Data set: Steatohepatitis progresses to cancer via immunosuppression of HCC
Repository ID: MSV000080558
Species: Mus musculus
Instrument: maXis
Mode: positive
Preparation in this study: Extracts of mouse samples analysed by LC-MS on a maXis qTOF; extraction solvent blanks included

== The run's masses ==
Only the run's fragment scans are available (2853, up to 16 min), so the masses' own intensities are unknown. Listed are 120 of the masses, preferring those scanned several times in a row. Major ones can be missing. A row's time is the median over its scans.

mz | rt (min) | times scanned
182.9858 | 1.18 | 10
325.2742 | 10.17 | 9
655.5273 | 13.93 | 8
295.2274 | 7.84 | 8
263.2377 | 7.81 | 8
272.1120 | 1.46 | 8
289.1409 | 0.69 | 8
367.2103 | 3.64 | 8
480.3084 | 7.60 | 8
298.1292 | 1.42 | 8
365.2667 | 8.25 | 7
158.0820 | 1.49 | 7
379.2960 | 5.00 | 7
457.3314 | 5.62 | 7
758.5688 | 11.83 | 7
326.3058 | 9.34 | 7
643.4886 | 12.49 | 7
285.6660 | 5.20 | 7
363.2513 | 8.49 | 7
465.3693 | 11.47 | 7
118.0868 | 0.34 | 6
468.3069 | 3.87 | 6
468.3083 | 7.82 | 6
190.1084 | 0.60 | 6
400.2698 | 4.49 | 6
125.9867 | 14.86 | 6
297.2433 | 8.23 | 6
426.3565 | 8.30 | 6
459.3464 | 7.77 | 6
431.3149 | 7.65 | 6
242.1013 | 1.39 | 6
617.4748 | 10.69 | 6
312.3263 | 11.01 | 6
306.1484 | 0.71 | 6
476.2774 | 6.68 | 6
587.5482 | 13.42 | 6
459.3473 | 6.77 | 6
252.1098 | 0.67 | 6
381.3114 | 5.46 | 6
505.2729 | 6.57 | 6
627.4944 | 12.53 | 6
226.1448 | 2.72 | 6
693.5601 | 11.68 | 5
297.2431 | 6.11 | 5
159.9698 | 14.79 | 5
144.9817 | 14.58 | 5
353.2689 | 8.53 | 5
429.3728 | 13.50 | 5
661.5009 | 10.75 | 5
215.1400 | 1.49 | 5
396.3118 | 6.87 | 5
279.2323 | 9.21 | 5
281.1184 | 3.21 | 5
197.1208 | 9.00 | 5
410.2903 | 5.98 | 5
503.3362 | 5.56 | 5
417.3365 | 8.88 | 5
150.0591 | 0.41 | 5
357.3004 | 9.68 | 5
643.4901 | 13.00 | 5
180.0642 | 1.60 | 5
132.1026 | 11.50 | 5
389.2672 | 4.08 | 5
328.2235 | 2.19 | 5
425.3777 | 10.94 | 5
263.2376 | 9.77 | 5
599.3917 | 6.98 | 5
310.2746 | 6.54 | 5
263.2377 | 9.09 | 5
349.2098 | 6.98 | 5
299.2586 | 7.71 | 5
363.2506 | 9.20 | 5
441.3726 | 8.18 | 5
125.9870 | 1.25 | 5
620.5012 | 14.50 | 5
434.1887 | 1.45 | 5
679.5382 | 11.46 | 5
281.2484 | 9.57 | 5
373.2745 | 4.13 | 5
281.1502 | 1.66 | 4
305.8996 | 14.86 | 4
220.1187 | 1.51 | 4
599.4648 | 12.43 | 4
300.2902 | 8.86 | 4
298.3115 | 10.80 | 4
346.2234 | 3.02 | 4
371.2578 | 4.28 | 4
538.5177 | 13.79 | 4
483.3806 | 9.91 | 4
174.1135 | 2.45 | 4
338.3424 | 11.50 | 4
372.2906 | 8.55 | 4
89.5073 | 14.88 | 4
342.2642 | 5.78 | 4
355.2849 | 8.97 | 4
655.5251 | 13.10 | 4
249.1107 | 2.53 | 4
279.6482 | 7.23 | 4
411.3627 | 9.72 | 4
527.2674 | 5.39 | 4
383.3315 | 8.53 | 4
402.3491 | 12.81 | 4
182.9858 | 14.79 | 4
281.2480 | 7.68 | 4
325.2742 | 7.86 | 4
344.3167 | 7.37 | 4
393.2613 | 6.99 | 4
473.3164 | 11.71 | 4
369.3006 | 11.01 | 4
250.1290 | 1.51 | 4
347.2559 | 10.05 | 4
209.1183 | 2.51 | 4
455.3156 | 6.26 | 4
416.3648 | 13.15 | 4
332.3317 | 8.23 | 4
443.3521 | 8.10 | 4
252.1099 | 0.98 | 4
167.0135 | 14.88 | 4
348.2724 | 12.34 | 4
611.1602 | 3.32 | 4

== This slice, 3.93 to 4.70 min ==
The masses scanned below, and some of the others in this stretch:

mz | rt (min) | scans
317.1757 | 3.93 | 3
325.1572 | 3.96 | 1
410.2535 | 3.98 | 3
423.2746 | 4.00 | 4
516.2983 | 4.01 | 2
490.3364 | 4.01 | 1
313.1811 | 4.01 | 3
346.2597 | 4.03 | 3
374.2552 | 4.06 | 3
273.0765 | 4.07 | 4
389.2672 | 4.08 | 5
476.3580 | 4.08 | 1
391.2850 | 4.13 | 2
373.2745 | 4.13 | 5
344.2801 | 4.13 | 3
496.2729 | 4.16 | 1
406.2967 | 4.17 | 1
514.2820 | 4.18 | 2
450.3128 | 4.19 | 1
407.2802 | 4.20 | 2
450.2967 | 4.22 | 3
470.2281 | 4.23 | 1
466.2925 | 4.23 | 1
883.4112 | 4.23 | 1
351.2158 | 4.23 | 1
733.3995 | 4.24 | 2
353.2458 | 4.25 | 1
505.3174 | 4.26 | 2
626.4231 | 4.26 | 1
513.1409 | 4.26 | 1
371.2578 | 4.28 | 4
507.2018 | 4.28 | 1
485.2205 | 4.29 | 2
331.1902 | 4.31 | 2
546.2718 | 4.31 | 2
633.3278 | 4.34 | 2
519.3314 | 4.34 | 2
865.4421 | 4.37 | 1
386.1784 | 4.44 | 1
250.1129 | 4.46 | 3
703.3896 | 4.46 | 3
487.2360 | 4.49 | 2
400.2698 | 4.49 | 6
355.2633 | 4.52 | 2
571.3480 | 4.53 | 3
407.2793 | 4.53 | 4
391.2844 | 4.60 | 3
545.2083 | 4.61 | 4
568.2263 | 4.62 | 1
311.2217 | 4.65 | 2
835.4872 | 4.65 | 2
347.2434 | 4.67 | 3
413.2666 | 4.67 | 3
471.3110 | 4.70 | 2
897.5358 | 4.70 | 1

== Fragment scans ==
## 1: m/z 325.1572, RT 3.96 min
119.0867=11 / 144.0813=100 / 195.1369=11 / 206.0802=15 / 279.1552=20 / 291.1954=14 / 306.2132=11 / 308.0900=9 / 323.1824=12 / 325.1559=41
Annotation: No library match. Formula: undetermined. Low-mass fragments fit 144.0813 C10H10N+, 119.0867 C9H11+.

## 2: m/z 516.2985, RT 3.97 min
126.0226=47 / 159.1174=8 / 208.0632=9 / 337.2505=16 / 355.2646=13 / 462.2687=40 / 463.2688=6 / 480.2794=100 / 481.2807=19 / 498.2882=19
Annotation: [M+H]+ of C26H45NO7S; best candidate, uncertain: taurohyocholic acid, CC(CCC(=O)NCCS(=O)(=O)O)C1CCC2C3C(O)C(O)C4CC(O)CCC4(C)C3CCC12C. Likely class: Steroids and steroid derivatives.
Peak formulas, by exact mass:
- 126.0226 = C2H8NO3S+
- 159.1174 = C12H15+
- 208.0632 = C7H14NO4S+
- 355.2646 = C24H35O2+
- 462.2687 = C26H40NO4S+ (3 H2O lost)
- 480.2794 = C26H42NO5S+ (2 H2O lost)
- 498.2882 = C26H44NO6S+ (H2O lost)
Structure candidates for C26H45NO7S [M+H]+, most likely first:
- taurohyocholic acid, CC(CCC(=O)NCCS(=O)(=O)O)C1CCC2C3C(O)C(O)C4CC(O)CCC4(C)C3CCC12C 0.55
- CC(CCC(=O)NCCS(=O)(=O)O)C1CCC2C3CC(O)C4CC(O)CCC4(C)C3CC(O)C12C 0.07
- CC(CCC(=O)NCCS(=O)(=O)O)C1CCC2C3(O)CCC4CC(O)CCC4(C)C3CC(O)C12C 0.05
- something else 0.33

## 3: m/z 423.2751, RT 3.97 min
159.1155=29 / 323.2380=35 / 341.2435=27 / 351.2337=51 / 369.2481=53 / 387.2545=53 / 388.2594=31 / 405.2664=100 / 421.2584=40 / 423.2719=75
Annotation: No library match. Formula: undetermined. Mass differences fit H2O to 405.2664, 2 H2O to 387.2545.

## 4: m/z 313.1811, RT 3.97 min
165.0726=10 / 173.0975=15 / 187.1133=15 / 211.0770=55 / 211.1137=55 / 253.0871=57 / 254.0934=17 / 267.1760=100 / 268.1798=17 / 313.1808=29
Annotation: Ion formula C20H25O3+; adduct and structure open. A better scan would help confirm this.

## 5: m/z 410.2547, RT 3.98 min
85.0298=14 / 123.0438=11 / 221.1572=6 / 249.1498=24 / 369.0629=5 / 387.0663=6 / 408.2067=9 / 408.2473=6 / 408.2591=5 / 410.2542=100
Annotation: Best ion formula, uncertain: C22H36NO6+.

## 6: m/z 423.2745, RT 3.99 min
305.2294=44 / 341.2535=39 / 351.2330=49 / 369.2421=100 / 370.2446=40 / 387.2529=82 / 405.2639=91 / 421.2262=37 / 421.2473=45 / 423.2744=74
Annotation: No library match. Formula: undetermined. Mass differences fit H2O to 405.2639, 2 H2O to 387.2529, 3 H2O to 369.2421.

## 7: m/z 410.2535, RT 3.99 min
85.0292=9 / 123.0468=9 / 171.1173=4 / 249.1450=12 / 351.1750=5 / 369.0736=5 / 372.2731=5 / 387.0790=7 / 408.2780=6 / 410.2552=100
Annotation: Best ion formula, uncertain: C22H36NO6+. A better scan would help confirm this.

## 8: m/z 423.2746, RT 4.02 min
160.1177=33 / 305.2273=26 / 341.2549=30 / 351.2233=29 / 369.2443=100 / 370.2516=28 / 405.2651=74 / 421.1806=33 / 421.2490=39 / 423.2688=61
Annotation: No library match. Formula: undetermined. Mass differences fit H2O to 405.2651, 3 H2O to 369.2443.

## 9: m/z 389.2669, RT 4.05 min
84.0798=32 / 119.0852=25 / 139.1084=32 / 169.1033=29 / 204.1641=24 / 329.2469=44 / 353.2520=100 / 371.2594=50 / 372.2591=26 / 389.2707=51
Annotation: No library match. Formula: undetermined. Mass differences fit C2H4O2 to 329.2469. Low-mass fragments fit 119.0852 C9H11+.

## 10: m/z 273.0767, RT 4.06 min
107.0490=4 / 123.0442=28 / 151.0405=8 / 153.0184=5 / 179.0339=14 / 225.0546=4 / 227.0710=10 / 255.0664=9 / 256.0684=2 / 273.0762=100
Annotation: Ion formula C15H13O5+; adduct and structure open. Likely class: Isoflavonoids.
Peak formulas, by exact mass:
- 107.0490 = C7H7O+ (C8H6O4 lost)
- 123.0442 = C7H7O2+ (C8H6O3 lost)
- 153.0184 = C7H5O4+ (C8H8O lost)
- 179.0339 = C9H7O4+ (C6H6O lost)
- 225.0546 = C14H9O3+ (CH4O2 lost)
- 227.0710 = C14H11O3+ (CH2O2 lost)
- 255.0664 = C15H11O4+ (H2O lost)
- 273.0762 = C15H13O5+ (precursor)

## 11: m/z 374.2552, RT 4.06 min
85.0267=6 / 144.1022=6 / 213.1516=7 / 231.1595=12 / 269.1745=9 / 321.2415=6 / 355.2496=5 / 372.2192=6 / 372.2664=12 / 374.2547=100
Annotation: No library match. Formula: undetermined.

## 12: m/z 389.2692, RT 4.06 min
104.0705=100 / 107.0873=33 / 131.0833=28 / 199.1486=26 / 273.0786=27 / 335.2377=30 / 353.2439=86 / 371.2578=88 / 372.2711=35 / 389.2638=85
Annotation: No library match. Formula: undetermined. Mass differences fit H2O to 371.2578, 3 H2O to 335.2377. Low-mass fragments fit 104.0705 C4H10NO2+.

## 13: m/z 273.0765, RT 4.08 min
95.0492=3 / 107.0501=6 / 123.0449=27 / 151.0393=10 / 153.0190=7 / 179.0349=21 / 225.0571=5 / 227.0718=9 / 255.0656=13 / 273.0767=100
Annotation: Ion formula C15H13O5+; adduct and structure open.
Peak formulas, by exact mass:
- 95.0492 = C6H7O+ (C9H6O4 lost)
- 107.0501 = C7H7O+ (C8H6O4 lost)
- 123.0449 = C7H7O2+ (C8H6O3 lost)
- 151.0393 = C8H7O3+ (C7H6O2 lost)
- 153.0190 = C7H5O4+ (C8H8O lost)
- 179.0349 = C9H7O4+ (C6H6O lost)
- 227.0718 = C14H11O3+ (CH2O2 lost)
- 255.0656 = C15H11O4+ (H2O lost)
- 273.0767 = C15H13O5+ (precursor)

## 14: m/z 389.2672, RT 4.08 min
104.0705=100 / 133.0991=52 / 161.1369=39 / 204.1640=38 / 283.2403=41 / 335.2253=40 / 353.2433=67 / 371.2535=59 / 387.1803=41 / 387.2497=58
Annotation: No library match. Candidate ion formulas, none certain: C19H37N2O6+, score 0.11. Low-mass fragments fit 104.0705 C4H10NO2+.

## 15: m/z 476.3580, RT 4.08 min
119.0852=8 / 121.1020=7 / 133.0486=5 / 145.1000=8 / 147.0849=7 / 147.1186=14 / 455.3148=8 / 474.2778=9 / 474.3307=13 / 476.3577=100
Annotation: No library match. Formula: undetermined. Low-mass fragments fit 121.1020 C9H13+, 119.0852 C9H11+.

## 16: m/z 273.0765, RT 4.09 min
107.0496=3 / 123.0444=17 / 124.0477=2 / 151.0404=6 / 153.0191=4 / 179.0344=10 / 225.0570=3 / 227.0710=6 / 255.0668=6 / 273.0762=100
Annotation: Ion formula C15H13O5+; adduct and structure open. Likely class: Isoflavonoids.
Peak formulas, by exact mass:
- 107.0496 = C7H7O+ (C8H6O4 lost)
- 123.0444 = C7H7O2+ (C8H6O3 lost)
- 153.0191 = C7H5O4+ (C8H8O lost)
- 179.0344 = C9H7O4+ (C6H6O lost)
- 227.0710 = C14H11O3+ (CH2O2 lost)
- 255.0668 = C15H11O4+ (H2O lost)
- 273.0762 = C15H13O5+ (precursor)

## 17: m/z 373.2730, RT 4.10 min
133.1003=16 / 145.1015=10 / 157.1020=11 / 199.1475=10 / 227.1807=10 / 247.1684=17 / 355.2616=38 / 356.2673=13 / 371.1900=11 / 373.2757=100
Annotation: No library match. Formula: undetermined. Mass differences fit H2O to 355.2616. Low-mass fragments fit 157.1020 C12H13+, 145.1015 C11H13+.

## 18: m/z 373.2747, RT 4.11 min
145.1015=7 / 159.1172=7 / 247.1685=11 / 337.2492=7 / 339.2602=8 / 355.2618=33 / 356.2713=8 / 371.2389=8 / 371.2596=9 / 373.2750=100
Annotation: Ion formula C24H37O3+; adduct and structure open. Likely class: Steroids and steroid derivatives.
Peak formulas, by exact mass:
- 145.1015 = C11H13+
- 159.1172 = C12H15+
- 247.1685 = C16H23O2+ (C8H14O lost)
- 355.2618 = C24H35O2+ (H2O lost)
- 356.2713 = C24H36O2+•
- 373.2750 = C24H37O3+ (precursor)
Structure candidates for C24H40O5 [M+H-2H2O]+, most likely first:
- 1,3,12-Trihydroxycholan-24-oic acid, CC(CCC(=O)O)C1CCC2C3CCC4CC(O)CC(O)C4(C)C3CC(O)C12C 0.14
- something else 0.86

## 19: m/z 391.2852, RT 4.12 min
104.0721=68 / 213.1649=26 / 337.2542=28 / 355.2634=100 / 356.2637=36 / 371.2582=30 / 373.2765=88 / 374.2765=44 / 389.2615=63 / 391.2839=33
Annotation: Ion formula C24H39O4+; adduct and structure open.

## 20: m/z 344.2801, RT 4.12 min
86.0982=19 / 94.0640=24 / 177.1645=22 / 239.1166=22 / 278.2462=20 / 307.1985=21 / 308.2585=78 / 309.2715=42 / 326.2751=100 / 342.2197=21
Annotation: Best ion formula, uncertain: C19H38NO4+. Some main peaks are unassigned, so the spectrum may be mixed.

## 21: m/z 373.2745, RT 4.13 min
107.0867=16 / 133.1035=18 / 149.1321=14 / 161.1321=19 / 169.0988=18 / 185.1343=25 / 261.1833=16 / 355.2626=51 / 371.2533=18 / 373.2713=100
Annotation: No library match. Formula: undetermined. Low-mass fragments fit 161.1321 C12H17+, 149.1321 C11H17+, 107.0867 C8H11+.

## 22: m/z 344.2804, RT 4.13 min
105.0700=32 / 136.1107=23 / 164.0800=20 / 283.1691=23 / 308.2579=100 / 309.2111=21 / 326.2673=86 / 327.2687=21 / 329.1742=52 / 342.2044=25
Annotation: Ion formula C19H38NO4+; adduct and structure open. Some main peaks are unassigned, so the spectrum may be mixed.

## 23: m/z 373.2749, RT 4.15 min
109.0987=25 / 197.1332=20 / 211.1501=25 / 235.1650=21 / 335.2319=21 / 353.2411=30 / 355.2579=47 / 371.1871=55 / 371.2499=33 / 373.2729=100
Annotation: Best ion formula, uncertain: C24H37O3+.

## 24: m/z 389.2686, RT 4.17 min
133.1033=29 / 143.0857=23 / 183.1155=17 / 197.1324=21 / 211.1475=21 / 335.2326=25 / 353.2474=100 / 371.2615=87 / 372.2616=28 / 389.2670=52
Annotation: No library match. Formula: undetermined. Mass differences fit 2 H2O to 353.2474. Low-mass fragments fit 143.0857 C11H11+.

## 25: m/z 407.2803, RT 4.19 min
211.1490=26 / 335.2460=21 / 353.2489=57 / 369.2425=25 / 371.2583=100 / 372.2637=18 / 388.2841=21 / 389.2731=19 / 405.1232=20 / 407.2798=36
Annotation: Ion formula C24H39O5+; adduct and structure open.

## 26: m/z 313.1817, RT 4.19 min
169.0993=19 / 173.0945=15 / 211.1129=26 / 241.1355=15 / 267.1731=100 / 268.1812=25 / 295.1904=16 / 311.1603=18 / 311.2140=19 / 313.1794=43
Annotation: Ion formula C20H25O3+; adduct and structure open. A better scan would help confirm this.

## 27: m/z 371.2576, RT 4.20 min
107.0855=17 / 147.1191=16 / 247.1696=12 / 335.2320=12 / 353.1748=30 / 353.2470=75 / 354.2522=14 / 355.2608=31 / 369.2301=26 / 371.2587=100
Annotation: Ion formula C24H35O3+; adduct and structure open.

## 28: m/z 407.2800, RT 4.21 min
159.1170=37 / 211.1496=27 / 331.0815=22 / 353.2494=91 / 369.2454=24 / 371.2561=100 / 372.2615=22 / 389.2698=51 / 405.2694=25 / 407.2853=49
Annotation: Ion formula C24H39O5+; adduct and structure open.

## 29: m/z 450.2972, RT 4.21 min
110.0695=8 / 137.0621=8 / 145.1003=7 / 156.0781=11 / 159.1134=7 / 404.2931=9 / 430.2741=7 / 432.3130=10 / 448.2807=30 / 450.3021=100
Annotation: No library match. Formula: undetermined. Mass differences fit CH2O2 to 404.2931.

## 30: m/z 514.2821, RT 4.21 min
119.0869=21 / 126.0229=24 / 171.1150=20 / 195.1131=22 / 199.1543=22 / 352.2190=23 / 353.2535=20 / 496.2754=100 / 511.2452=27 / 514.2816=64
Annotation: Best ion formula, uncertain: C26H44NO7S+. A better scan would help confirm this.

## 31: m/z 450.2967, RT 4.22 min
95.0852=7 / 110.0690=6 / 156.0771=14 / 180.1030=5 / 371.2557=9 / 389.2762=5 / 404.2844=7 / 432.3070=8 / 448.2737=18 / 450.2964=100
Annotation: Best ion formula, uncertain: C24H40N3O5+. A better scan would help confirm this.

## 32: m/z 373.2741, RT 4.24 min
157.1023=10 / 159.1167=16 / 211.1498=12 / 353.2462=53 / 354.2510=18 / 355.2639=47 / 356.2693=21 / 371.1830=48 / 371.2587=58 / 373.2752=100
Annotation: Ion formula C24H37O3+; adduct and structure open.

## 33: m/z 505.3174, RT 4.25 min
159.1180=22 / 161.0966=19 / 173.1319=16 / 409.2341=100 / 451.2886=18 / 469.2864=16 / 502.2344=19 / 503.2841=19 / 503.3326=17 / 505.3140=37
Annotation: Best ion formula, uncertain: C29H45O7+. A better scan would help confirm this.

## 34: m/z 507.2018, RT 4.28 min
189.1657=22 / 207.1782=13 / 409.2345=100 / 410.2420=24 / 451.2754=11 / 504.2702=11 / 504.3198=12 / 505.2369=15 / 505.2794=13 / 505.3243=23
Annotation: Best ion formula, uncertain: C24H36NaO8S+. This ion alone may not settle the call.

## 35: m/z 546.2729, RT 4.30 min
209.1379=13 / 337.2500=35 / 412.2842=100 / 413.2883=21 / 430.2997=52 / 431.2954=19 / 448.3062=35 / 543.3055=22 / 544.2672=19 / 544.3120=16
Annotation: Ion C26H44NO9S+, likely [M+H]+ of C26H43NO9S; structure open. Likely class: Steroids and steroid derivatives.
Peak formulas, by exact mass:
- 209.1379 = C9H21O5+
- 412.2842 = C23H40O6+•
- 430.2997 = C23H44NO4S+ (C3O5 lost)
- 448.3062 = C26H42NO5+ (H2O4S lost)
Structure candidates for C26H43NO9S [M+H]+, most likely first:
- CC(CCC(=O)NCC(=O)O)C1CCC2C3C(O)CC4CC(OS(=O)(=O)O)CCC4(C)C3CC(O)C12C 0.20
- CC(CCC(=O)NCC(=O)O)C1CCC2C3C(OS(=O)(=O)O)CC4CC(O)CCC4(C)C3CC(O)C12C 0.20
- Cholane glycine derivative, CC(CCC(=O)NCC(=O)O)C1CCC2C3C(O)CC4CC(O)CCC4(C)C3CC(OS(=O)(=O)O)C12C 0.04
- something else 0.56

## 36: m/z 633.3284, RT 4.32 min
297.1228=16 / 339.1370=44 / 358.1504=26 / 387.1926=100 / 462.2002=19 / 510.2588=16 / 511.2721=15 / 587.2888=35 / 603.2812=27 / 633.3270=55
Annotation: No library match. Formula: undetermined. Mass differences fit C2H6O to 587.2888.

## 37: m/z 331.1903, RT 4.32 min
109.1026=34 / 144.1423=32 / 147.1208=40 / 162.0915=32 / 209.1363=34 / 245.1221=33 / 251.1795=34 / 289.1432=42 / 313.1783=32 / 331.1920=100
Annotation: Ion C20H27O4+, likely [M+H]+ of C20H26O4; structure open. Some main peaks are unassigned, so the spectrum may be mixed.

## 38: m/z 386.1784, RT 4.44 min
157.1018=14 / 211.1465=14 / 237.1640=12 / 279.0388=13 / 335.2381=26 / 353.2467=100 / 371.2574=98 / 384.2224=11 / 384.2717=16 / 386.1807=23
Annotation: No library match. Formula: undetermined. Low-mass fragments fit 157.1018 C12H13+.

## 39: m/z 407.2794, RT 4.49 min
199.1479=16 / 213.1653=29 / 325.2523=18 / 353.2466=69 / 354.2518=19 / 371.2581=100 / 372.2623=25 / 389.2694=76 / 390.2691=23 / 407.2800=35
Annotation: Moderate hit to 3-alpha-7-beta-12-keto, CC(CCC(=O)O)C1CCC2C3C(O)CC4CC(O)CCC4(C)C3CC(=O)C12C; C24H38O5 as [M+H]+. The formula is firmer than the structure. (Steroids and steroid derivatives).
Peak formulas, by exact mass:
- 199.1479 = C15H19+
- 213.1653 = C16H21+ (C8H18O5 lost)
- 325.2523 = C23H33O+
- 353.2466 = C24H33O2+ (3 H2O lost)
- 371.2581 = C24H35O3+ (2 H2O lost)
- 389.2694 = C24H37O4+ (H2O lost)
- 407.2800 = C24H39O5+ (precursor)

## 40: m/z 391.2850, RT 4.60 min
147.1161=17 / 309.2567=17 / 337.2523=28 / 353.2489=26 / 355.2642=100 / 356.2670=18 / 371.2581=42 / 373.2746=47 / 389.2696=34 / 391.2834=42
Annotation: Ion formula C24H39O4+; adduct and structure open.
Peak formulas, by exact mass:
- 309.2567 = C23H33+
- 337.2523 = C24H33O+ (3 H2O lost)
- 355.2642 = C24H35O2+ (2 H2O lost)
- 373.2746 = C24H37O3+ (H2O lost)
- 391.2834 = C24H39O4+ (precursor)

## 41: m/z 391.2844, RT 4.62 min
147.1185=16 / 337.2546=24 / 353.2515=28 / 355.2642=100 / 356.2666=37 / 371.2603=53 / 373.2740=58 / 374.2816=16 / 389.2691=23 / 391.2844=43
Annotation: Ion formula C24H39O4+; adduct and structure open. Likely class: Steroids and steroid derivatives.
Peak formulas, by exact mass:
- 337.2546 = C24H33O+ (3 H2O lost)
- 355.2642 = C24H35O2+ (2 H2O lost)
- 373.2740 = C24H37O3+ (H2O lost)
- 374.2816 = C24H38O3+•
- 391.2844 = C24H39O4+ (precursor)

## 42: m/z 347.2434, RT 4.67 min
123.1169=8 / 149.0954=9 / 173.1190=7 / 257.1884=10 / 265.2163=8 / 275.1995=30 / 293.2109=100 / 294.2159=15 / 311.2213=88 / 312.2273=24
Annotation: Ion C18H35O6+, likely [M+H]+ of C18H34O6; structure open. Likely class: Fatty Acyls.
Peak formulas, by exact mass:
- 123.1169 = C9H15+
- 149.0954 = C10H13O+
- 265.2163 = C17H29O2+
- 275.1995 = C18H27O2+
- 293.2109 = C18H29O3+ (3 H2O lost)
- 311.2213 = C18H31O4+ (2 H2O lost)
Structure candidates for C18H34O6 [M+H]+, most likely first:
- Phloionic acid, O=C(O)CCCCCCCC(O)C(O)CCCCCCCC(=O)O 0.46
- 13-(2,3-dihydroxycyclopentyl)-6,7-dihydroxytridecanoic acid, O=C(O)CCCCC(O)C(O)CCCCCCC1CCC(O)C1O 0.03
- something else 0.51

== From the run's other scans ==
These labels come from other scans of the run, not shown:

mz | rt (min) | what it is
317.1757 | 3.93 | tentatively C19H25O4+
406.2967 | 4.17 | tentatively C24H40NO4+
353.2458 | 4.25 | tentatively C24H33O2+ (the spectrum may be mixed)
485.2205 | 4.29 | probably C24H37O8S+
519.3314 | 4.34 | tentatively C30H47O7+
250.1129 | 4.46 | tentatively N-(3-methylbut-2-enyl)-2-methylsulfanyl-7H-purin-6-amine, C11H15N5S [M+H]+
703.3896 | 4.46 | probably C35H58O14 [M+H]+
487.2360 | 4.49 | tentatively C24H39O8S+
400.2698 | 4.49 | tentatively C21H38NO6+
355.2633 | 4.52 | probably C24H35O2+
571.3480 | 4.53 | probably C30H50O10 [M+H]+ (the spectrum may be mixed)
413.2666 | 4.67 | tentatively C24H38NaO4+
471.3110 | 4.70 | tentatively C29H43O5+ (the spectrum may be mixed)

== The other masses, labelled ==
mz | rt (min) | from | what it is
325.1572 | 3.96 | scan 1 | unknown
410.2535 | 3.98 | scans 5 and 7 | tentatively C22H36NO6+
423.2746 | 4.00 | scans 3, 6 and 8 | unknown
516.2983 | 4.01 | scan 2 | tentatively taurohyocholic acid, C26H45NO7S [M+H]+
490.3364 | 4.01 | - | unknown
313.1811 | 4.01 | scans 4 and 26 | probably C20H25O3+
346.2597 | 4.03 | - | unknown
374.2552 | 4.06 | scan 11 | unknown
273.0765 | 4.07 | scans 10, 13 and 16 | C15H13O5+
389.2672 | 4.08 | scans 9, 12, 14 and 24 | unknown
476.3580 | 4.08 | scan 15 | unknown
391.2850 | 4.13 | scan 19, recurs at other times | probably C24H39O4+ (perhaps background, or a peak's tail)
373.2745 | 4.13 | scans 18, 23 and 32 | C24H37O3+
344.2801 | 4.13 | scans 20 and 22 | tentatively C19H38NO4+ (the spectrum may be mixed)
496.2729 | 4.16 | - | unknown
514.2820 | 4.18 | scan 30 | tentatively C26H44NO7S+
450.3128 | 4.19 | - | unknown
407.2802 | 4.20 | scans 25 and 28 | probably C24H39O5+
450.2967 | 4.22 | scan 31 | tentatively C24H40N3O5+
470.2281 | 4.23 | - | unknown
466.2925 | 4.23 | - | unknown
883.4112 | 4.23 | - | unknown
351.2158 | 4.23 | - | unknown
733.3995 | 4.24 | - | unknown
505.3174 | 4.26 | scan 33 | tentatively C29H45O7+
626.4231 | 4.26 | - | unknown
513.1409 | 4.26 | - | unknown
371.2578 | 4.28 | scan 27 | probably C24H35O3+
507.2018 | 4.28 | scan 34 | tentatively C24H36NaO8S+
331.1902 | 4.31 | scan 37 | probably C20H26O4 [M+H]+ (the spectrum may be mixed)
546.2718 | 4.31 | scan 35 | probably C26H43NO9S [M+H]+
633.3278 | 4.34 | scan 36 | unknown
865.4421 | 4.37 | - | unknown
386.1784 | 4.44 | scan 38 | unknown
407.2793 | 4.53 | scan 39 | tentatively 3-alpha-7-beta-12-keto or an isomer, C24H38O5 [M+H]+
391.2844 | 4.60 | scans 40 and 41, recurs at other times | C24H39O4+ (perhaps background, or a peak's tail)
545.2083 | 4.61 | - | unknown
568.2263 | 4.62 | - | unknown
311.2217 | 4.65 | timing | probably [M+H-2H2O]+ of the molecule that gives 347.2434 (C18H34O6)
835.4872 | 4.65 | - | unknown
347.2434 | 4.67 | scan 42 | probably C18H34O6 [M+H]+
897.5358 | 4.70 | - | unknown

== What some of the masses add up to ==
- At 4.67 min, 2 masses probably come from one molecule, C18H34O6: 347.2434 [M+H]+ and 311.2217 [M+H-2H2O]+.